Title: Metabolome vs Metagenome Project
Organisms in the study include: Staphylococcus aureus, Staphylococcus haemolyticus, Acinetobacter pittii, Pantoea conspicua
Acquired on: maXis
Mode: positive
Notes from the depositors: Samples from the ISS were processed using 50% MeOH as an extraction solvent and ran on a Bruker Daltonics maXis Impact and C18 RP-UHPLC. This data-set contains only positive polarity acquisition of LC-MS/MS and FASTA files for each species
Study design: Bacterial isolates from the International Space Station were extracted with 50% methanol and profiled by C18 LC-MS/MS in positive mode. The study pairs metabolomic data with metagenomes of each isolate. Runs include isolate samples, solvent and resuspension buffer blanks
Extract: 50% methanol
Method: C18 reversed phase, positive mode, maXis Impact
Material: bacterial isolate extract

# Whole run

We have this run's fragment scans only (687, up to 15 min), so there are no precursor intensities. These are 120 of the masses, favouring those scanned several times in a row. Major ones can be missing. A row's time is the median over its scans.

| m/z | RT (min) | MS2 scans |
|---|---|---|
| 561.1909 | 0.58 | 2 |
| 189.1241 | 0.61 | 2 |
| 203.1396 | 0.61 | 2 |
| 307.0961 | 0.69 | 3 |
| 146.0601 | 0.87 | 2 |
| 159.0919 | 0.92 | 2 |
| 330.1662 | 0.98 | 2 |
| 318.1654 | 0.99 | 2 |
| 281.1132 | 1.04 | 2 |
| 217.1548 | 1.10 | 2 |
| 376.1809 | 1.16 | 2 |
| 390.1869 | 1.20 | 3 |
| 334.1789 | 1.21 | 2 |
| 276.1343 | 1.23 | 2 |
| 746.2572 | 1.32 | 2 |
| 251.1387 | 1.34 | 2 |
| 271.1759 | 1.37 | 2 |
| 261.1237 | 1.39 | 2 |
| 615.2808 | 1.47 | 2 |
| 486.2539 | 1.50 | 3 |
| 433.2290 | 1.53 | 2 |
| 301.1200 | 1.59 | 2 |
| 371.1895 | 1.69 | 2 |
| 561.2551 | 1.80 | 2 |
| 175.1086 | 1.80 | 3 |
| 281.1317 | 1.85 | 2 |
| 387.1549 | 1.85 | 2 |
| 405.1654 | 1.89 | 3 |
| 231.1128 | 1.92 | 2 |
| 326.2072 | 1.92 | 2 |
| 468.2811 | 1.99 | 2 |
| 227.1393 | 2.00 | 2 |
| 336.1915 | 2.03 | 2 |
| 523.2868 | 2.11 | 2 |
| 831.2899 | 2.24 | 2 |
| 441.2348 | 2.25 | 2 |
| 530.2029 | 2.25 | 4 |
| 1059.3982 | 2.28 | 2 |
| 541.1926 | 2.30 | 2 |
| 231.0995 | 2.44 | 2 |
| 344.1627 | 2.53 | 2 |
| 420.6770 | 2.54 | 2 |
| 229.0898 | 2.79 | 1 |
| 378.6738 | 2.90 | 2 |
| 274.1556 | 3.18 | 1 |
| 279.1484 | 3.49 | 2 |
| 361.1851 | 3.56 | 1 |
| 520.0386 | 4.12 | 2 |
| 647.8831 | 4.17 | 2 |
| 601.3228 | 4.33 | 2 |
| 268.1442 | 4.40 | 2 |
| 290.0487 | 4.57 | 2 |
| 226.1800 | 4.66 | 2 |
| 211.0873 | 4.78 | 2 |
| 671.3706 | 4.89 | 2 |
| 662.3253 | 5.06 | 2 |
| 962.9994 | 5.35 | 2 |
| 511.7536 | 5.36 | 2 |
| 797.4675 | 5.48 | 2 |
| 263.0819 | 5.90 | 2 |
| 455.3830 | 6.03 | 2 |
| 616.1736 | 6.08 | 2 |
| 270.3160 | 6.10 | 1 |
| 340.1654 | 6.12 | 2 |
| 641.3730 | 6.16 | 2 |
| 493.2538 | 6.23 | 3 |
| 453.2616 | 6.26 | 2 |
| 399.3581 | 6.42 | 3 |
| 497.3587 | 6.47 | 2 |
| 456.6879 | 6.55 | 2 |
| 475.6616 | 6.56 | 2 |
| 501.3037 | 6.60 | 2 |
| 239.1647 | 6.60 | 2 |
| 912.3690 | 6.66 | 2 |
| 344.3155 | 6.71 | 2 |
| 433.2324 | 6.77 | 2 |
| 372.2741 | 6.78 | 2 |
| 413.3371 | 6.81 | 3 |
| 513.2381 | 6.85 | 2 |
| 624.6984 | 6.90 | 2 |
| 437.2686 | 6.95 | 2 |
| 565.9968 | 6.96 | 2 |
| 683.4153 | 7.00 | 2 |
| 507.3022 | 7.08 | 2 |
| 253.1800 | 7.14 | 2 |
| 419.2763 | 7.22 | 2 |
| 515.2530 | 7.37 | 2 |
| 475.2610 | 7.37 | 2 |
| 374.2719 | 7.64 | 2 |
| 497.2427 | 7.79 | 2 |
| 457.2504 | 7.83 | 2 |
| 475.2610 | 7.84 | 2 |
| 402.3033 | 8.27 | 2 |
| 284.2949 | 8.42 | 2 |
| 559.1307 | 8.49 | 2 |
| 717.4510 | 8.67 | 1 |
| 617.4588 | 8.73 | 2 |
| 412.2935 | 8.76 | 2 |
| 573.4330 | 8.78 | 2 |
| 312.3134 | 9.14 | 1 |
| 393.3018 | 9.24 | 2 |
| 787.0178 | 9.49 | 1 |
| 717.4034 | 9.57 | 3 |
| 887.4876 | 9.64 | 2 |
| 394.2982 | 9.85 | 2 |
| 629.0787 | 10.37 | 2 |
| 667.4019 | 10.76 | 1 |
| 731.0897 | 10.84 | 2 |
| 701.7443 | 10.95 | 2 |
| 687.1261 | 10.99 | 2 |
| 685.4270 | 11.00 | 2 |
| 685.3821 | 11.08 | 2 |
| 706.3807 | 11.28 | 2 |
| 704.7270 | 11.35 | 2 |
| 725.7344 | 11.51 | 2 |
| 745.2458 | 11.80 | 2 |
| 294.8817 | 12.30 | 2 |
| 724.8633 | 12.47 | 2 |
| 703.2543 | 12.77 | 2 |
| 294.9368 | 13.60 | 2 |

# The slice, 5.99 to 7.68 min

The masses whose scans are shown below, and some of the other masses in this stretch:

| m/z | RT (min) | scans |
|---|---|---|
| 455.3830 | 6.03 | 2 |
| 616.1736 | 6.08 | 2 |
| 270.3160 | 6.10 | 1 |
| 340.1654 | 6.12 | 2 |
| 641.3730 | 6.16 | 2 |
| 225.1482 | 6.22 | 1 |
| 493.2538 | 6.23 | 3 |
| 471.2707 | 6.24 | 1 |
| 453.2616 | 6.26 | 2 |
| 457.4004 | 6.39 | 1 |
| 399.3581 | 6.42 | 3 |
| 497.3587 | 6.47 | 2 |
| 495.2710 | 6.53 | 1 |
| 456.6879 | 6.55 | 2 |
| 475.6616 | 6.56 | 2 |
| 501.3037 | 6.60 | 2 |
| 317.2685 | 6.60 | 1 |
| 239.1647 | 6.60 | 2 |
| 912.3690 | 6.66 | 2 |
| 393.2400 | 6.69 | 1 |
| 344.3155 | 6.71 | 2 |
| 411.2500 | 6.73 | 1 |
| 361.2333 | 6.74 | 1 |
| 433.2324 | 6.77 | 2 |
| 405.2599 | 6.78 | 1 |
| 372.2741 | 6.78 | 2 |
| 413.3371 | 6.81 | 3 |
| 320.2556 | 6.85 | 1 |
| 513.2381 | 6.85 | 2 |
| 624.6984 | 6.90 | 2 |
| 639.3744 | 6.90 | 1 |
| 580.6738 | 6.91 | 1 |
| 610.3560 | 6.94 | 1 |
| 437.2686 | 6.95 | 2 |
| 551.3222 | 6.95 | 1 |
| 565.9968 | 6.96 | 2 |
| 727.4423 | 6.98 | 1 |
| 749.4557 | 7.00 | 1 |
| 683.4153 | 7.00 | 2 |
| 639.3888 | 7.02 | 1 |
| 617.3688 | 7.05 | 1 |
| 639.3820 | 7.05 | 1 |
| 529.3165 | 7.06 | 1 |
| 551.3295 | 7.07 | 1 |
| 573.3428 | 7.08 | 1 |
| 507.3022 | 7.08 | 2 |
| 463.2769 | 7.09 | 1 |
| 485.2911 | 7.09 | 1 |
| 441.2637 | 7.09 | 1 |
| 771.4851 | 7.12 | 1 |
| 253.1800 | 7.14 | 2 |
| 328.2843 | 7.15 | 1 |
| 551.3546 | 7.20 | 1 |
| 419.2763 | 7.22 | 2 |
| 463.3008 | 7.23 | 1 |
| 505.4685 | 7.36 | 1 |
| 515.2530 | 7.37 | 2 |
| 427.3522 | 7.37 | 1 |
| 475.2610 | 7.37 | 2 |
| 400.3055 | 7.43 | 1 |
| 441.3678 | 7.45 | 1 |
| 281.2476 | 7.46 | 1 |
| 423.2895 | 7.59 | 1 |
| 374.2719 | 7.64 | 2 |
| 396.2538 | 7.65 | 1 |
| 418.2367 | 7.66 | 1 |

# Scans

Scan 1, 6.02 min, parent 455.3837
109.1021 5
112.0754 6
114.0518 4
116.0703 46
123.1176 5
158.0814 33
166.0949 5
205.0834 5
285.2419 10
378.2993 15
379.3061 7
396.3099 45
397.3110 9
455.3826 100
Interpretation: Composition C26H51N2O4+; not identified further. (p = 1.00).
Fragment ions:
  112.0754 C6H10NO+
  116.0703 C5H10NO2+
  123.1176 C9H15+
  158.0814 C7H12NO3+
  285.2419 C17H33O3+
  378.2993 C23H40NO3+
  379.3061 C23H41NO3+•
  396.3099 C23H42NO4+ (C3H9N lost)
  455.3826 C26H51N2O4+ (precursor)

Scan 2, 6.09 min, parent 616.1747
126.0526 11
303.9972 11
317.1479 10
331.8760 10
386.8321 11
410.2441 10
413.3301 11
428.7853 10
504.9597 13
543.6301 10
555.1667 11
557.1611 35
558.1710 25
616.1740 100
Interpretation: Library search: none. Formula: undetermined.

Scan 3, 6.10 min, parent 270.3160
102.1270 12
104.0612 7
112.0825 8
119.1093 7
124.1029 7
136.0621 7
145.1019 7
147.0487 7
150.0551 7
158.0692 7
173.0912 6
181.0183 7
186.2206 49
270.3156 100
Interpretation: Composition C18H40N+; not identified further.

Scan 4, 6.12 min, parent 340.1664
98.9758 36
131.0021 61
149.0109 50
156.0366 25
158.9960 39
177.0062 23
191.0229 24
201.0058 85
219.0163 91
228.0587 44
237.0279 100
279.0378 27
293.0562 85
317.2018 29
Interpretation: Likely calcium adduct ion: CaC12H30NO7+. (p = 0.55)

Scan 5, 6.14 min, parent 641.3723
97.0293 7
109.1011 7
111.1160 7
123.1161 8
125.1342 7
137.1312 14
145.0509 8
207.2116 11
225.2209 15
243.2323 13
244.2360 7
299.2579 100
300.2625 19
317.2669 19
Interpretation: Best ion formula, uncertain: C30H57O14+.
Fragment ions:
  109.1011 C8H13+
  111.1160 C8H15+
  123.1161 C9H15+
  207.2116 C15H27+
  225.2209 C15H29O+
  243.2323 C15H31O2+
  299.2579 C18H35O3+
  317.2669 C18H37O4+

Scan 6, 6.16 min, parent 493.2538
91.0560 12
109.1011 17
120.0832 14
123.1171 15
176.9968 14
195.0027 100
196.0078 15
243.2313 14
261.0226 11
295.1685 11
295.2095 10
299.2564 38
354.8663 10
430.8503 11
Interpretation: Tentatively the lipid LPG 15:0 (C21H43O9P, [M+Na]+). A better scan would help confirm this. (p = 0.69).
Fragment ions:
  109.1011 C8H13+
  123.1171 C9H15+
  195.0027 C3H9NaO6P+
  243.2313 C15H31O2+
  295.2095 C14H31O6+
  299.2564 C18H35O3+

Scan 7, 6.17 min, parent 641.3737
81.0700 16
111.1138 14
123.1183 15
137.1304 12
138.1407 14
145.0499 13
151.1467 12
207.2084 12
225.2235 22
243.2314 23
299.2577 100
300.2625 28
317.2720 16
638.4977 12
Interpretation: Best ion formula, uncertain: C30H57O14+.
Fragment ions:
  81.0700 C6H9+
  145.0499 C6H9O4+
  243.2314 C15H31O2+
  299.2577 C18H35O3+

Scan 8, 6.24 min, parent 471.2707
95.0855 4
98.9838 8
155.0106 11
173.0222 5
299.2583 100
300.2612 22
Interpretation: Elutes with scan 6, and the two masses fit one molecule, C21H43O9P, as [M+Na]+ there and [M+H]+ here. Lipid LPG 15:0 (C21H43O9P, [M+H]+); chains and positions are not fixed. (p = 0.96).
Fragment ions:
  95.0855 C7H11+
  98.9838 H4O4P+
  155.0106 C3H8O5P+
  299.2583 C18H35O3+

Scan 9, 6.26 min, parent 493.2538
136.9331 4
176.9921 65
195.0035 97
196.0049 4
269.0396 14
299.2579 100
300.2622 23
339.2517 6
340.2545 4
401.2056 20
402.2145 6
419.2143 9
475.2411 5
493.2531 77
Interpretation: Appears at about the same time as scan 8, and together they fit one molecule, C21H43O9P, as [M+H]+ there and [M+Na]+ here. Lipid LPG 15:0 (C21H43O9P, [M+Na]+); chains and positions are not fixed. (p = 0.91).
Fragment ions:
  176.9921 C3H7NaO5P+
  195.0035 C3H9NaO6P+
  269.0396 C6H15NaO8P+
  299.2579 C18H35O3+
  401.2056 C18H35NaO6P+ (C3H8O3 lost)
  419.2143 C18H37NaO7P+ (C3H6O2 lost)
  475.2411 C21H41NaO8P+ (H2O lost)
  493.2531 C21H43NaO9P+ (precursor)

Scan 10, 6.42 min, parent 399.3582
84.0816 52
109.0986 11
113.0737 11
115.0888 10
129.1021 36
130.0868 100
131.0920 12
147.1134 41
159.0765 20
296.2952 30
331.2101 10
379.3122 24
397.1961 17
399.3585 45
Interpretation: C23H47N2O3+; most likely C23H46N2O3 as [M+H]+. No structure assigned. (p = 0.85). Likely class: Carboxylic acids and derivatives.
Fragment ions:
  84.0816 C5H10N+
  129.1021 C6H13N2O+
  130.0868 C6H12NO2+
  147.1134 C6H15N2O2+
  159.0765 C6H11N2O3+
  296.2952 C19H38NO+
  399.3585 C23H47N2O3+ (precursor)

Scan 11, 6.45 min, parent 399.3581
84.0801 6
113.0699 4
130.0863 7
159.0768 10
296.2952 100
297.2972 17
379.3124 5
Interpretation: [M+H]+ of C23H46N2O3; probably pendecamaine, CCCCCCCCCCCCCCCC(=O)NCCC[N+](C)(C)CC(=O)[O-] or a near isomer. (p = 0.77). Likely class: Carboxylic acids and derivatives.
Fragment ions:
  84.0801 C5H10N+
  113.0699 C5H9N2O+
  130.0863 C6H12NO2+
  159.0768 C6H11N2O3+
  296.2952 C19H38NO+

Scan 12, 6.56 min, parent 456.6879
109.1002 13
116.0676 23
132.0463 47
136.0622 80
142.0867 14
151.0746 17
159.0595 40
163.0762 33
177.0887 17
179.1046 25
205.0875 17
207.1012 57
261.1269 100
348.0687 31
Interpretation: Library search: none. Formula: undetermined. Low-mass fragments fit 142.0867 C7H12NO2+, 109.1002 C8H13+.

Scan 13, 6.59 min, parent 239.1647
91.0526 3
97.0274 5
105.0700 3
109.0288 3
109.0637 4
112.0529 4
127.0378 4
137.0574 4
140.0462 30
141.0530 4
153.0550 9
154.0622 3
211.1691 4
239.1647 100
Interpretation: C14H23O3+; most likely C14H22O3 as [M+H]+. No structure assigned. (p = 0.91).
Candidates for C14H22O3 [M+H]+, with the chance of each:
  Violapyrone H, Cc1c(O)cc(CCCCCC(C)C)oc1=O, p=0.10
  Violapyrone C, CCC(C)CCCCc1cc(O)c(C)c(=O)o1, p=0.06
  other, p=0.84
Fragment ions:
  97.0274 C5H5O2+
  105.0700 C8H9+
  109.0288 C6H5O2+
  109.0637 C7H9O+
  140.0462 C7H8O3+•
  153.0550 C8H9O3+ (C6H14 lost)
  154.0622 C8H10O3+•
  211.1691 C13H23O2+ (CO lost)
  239.1647 C14H23O3+ (precursor)

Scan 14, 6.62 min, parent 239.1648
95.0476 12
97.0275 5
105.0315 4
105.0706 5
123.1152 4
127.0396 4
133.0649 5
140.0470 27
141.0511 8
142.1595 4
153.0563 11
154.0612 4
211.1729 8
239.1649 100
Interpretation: Best ion formula, uncertain: C14H23O3+.

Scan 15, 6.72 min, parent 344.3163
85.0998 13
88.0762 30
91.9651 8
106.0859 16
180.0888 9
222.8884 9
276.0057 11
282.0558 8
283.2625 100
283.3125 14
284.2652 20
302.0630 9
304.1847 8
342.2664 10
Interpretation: Composition C20H42NO3+; not identified further. (p = 0.97).
Candidates for C20H41NO3 [M+H]+, with the chance of each:
  N,N-bis(2-hydroxyethyl)hexadecanamide, CCCCCCCCCCCCCCCC(=O)N(CCO)CCO, p=0.38
  2-(2-aminoethoxy)ethyl hexadecanoate, CCCCCCCCCCCCCCCC(=O)OCCOCCN, p=0.05
  other, p=0.57
Fragment ions:
  88.0762 C4H10NO+
  106.0859 C4H12NO2+
  283.2625 C18H35O2+ (C2H7NO lost)

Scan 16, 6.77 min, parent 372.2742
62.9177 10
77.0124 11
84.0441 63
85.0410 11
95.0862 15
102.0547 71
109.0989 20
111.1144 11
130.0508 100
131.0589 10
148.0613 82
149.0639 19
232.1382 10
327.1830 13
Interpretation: C20H38NO5+; most likely C20H37NO5 as [M+H]+. No structure assigned.

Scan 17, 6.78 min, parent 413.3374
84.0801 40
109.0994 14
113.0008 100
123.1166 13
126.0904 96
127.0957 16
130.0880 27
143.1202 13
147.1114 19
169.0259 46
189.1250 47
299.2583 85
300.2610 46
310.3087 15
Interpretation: Composition C23H45N2O4+; not identified further. A better scan would help confirm this.

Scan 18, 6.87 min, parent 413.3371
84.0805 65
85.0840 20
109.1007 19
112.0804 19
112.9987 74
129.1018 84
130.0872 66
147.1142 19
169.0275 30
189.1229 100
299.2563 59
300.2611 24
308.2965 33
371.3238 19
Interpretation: C23H45N2O4+; most likely C23H44N2O4 as [M+H]+. No structure assigned. (p = 0.94).
Candidates for C23H44N2O4 [M+H]+, with the chance of each:
  CCCCCCCCCCCCCCC(=O)NCCCCC(NC(C)=O)C(=O)O (in silico), p=0.13
  other, p=0.87
Fragment ions:
  84.0805 C5H10N+
  109.1007 C8H13+
  112.9987 C3HN2O3+
  129.1018 C6H13N2O+
  189.1229 C8H17N2O3+
  299.2563 C18H35O3+

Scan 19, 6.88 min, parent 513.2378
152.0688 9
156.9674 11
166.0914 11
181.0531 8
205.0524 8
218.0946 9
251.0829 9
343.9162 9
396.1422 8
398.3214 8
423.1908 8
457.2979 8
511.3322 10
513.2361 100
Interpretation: Tentatively Almorexant, CNC(=O)C(c1ccccc1)N1CCc2cc(OC)c(OC)cc2C1CCc1ccc(C(F)(F)F)cc1 (C29H31F3N2O3, [M+H]+).

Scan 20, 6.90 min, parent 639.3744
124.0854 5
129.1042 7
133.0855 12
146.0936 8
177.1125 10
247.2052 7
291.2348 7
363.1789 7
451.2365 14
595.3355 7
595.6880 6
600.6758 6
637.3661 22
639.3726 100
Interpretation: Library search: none. Formula: undetermined.

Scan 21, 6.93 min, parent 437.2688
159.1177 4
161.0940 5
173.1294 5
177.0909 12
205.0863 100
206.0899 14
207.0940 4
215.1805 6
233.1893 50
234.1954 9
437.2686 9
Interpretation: Composition C28H37O4+; not identified further. (p = 0.91).
Fragment ions:
  177.0909 C11H13O2+
  205.0863 C12H13O3+
  215.1805 C16H23+
  233.1893 C16H25O+
  437.2686 C28H37O4+ (precursor)

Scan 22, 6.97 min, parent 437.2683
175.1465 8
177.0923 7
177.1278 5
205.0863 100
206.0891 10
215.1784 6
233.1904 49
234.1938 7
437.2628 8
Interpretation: Composition C28H37O4+; not identified further. (p = 0.91).
Fragment ions:
  177.1278 C12H17O+
  205.0863 C12H13O3+
  215.1784 C16H23+
  233.1904 C16H25O+

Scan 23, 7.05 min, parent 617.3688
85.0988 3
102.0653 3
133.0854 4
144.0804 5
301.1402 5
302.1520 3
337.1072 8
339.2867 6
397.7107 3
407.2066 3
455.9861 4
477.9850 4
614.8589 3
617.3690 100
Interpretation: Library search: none. Formula: undetermined. Low-mass fragments fit 144.0804 C10H10N+, 102.0653 C3H8N3O+.

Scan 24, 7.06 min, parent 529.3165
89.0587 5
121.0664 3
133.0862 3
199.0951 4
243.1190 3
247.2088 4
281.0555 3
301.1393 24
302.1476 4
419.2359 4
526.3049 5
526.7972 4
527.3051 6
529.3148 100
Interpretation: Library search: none. Formula: undetermined. Low-mass fragments fit 133.0862 C6H13O3+, 89.0587 C4H9O2+. Commonly read as 89.0587 (polyethylene glycol unit), though other structures fit.

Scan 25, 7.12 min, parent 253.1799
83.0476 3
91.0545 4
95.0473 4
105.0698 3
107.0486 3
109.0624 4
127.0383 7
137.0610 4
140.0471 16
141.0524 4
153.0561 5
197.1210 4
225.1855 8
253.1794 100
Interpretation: Composition C15H25O3+; not identified further. (p = 0.99).
Fragment ions:
  91.0545 C7H7+
  105.0698 C8H9+
  107.0486 C7H7O+
  127.0383 C6H7O3+
  140.0471 C7H8O3+•
  225.1855 C14H25O2+ (CO lost)
  253.1794 C15H25O3+ (precursor)

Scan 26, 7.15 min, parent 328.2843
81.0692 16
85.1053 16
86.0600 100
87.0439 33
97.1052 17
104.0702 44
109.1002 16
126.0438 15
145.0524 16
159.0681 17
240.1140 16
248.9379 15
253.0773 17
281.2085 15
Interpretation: Composition C19H38NO3+; not identified further. Some main peaks are unassigned, so the spectrum may be mixed.

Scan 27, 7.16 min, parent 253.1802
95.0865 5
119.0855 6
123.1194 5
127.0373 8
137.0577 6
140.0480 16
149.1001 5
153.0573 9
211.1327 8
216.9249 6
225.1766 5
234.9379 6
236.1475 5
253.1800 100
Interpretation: Best ion formula, uncertain: C15H25O3+.

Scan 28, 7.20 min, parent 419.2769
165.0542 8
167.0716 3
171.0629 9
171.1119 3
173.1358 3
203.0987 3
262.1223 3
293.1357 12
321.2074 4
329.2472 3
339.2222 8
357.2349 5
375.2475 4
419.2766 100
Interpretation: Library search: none. Formula: undetermined.

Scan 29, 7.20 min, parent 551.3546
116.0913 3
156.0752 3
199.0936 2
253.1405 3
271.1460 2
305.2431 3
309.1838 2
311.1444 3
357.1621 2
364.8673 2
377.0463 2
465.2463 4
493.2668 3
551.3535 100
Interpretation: Best ion formula, uncertain: C29H52NaO8+. Another ion of the same compound would help confirm this.

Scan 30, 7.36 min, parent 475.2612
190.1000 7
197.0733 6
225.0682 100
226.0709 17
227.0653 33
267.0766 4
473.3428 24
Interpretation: Best ion formula, uncertain: C28H40ClO4+. (p = 0.51).
Fragment ions:
  197.0733 C11H14ClO+
  267.0766 C14H16ClO3+

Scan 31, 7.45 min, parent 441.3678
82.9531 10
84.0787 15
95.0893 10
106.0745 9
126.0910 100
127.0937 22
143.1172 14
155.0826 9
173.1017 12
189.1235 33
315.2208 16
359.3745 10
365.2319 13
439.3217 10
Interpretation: Best ion formula, uncertain: C25H49N2O4+. (p = 0.83).
Candidates for C25H48N2O4 [M+H]+, with the chance of each:
  6-(dodecanoylamino)-2-(heptanoylamino)hexanoic acid, CCCCCCCCCCCC(=O)NCCCCC(NC(=O)CCCCCC)C(=O)O, p=0.15
  other, p=0.85
Fragment ions:
  126.0910 C7H12NO+
  143.1172 C7H15N2O+
  189.1235 C8H17N2O3+

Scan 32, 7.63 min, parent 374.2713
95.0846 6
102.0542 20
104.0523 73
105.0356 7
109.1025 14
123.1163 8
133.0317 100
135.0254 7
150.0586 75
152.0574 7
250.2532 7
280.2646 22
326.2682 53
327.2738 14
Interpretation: C20H40NO3S+; most likely C20H39NO3S as [M+H]+. No structure assigned. (p = 0.97).
Fragment ions:
  95.0846 C7H11+
  102.0542 C4H8NO2+
  104.0523 C4H10NS+
  123.1163 C9H15+
  133.0317 C5H9O2S+
  135.0254 C8H7S+
  150.0586 C5H12NO2S+
  250.2532 C17H32N+
  280.2646 C18H34NO+ (C2H6O2S lost)
  326.2682 C19H36NO3+ (CH4S lost)

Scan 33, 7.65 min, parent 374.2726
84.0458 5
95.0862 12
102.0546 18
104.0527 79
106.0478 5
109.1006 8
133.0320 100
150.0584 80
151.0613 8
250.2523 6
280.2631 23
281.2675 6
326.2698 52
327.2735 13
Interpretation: C20H40NO3S+; most likely C20H39NO3S as [M+H]+. No structure assigned. (p = 0.99).
Fragment ions:
  95.0862 C7H11+
  102.0546 C4H8NO2+
  104.0527 C4H10NS+
  109.1006 C8H13+
  133.0320 C5H9O2S+
  150.0584 C5H12NO2S+
  250.2523 C17H32N+
  280.2631 C18H34NO+ (C2H6O2S lost)
  326.2698 C19H36NO3+ (CH4S lost)

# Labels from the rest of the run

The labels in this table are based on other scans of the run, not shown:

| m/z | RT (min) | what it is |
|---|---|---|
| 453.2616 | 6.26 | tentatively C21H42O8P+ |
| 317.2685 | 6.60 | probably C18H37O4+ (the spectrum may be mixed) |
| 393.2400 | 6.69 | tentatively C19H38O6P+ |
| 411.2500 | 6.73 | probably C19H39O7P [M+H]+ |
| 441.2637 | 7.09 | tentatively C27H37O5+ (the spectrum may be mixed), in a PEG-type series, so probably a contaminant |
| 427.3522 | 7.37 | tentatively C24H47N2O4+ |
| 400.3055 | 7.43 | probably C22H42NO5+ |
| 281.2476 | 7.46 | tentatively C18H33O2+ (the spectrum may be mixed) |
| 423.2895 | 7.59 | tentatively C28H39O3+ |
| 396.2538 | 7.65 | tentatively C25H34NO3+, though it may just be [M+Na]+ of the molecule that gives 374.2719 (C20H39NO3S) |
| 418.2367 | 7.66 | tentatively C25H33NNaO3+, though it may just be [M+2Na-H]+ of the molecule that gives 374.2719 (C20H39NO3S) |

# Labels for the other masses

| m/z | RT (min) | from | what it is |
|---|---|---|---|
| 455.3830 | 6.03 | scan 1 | C26H51N2O4+ |
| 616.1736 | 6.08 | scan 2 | unassigned |
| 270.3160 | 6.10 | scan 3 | probably C18H40N+ |
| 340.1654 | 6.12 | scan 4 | probably a calcium adduct ion |
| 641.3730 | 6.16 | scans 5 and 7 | tentatively C30H57O14+ |
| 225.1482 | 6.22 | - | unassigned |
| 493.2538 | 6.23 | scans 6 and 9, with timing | probably [M+Na]+ of the molecule that gives 471.2707 (LPG 15:0) |
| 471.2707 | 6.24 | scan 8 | LPG 15:0, C21H43O9P [M+H]+ |
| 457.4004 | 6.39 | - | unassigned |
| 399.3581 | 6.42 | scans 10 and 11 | likely pendecamaine or an isomer, C23H46N2O3 [M+H]+, usually a lab contaminant |
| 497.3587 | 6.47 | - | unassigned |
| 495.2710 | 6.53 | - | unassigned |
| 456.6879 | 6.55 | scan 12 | unassigned |
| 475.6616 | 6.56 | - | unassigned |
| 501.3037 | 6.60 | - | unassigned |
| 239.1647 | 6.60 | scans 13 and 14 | probably C14H22O3 [M+H]+ |
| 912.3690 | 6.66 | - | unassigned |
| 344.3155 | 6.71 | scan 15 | C20H42NO3+ |
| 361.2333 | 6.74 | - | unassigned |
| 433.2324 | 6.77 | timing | probably [M+Na]+ of the molecule that gives 411.2500 (C19H39O7P) |
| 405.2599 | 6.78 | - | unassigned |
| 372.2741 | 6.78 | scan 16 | probably C20H37NO5 [M+H]+ |
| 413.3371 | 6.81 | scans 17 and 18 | probably C23H44N2O4 [M+H]+ |
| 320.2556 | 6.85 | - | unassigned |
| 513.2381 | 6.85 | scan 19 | tentatively Almorexant, C29H31F3N2O3 [M+H]+ |
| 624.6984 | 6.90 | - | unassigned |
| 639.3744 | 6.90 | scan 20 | unassigned |
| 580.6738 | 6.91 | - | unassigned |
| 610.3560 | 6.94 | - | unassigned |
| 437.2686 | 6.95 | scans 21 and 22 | C28H37O4+ |
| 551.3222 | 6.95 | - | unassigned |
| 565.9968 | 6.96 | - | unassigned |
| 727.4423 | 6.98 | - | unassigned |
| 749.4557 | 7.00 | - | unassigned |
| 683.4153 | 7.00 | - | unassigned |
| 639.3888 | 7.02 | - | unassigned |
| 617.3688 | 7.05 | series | likely an ethoxylated polymer, in a series 44.026 Da apart in neutral mass |
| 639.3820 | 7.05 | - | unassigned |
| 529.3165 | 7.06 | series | likely an ethoxylated polymer, in a series 44.026 Da apart in neutral mass |
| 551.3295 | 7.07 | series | likely an ethoxylated polymer, in a series 44.026 Da apart in neutral mass |
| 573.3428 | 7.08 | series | likely an ethoxylated polymer, in a series 44.026 Da apart in neutral mass |
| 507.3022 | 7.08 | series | likely an ethoxylated polymer, in a series 44.026 Da apart in neutral mass |
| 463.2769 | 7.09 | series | likely an ethoxylated polymer, in a series 44.026 Da apart in neutral mass |
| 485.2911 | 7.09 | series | likely an ethoxylated polymer, in a series 44.026 Da apart in neutral mass |
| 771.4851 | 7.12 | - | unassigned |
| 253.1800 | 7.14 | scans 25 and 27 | C15H25O3+ |
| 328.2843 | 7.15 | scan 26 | probably C19H38NO3+ (the spectrum may be mixed) |
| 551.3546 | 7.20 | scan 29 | tentatively C29H52NaO8+ |
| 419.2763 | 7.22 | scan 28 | unassigned |
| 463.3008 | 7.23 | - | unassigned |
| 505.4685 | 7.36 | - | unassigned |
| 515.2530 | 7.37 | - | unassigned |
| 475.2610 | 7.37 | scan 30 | tentatively C28H40ClO4+ |
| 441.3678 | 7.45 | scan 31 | tentatively C25H49N2O4+ |
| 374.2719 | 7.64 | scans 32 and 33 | probably C20H39NO3S [M+H]+ |

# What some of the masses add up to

- At 6.24 min, 2 masses probably come from one molecule, LPG 15:0 (C21H43O9P): 471.2707 [M+H]+ and 493.2538 [M+Na]+.
- At 6.73 min, 2 masses probably come from one molecule, C19H39O7P: 411.2500 [M+H]+ and 433.2324 [M+Na]+.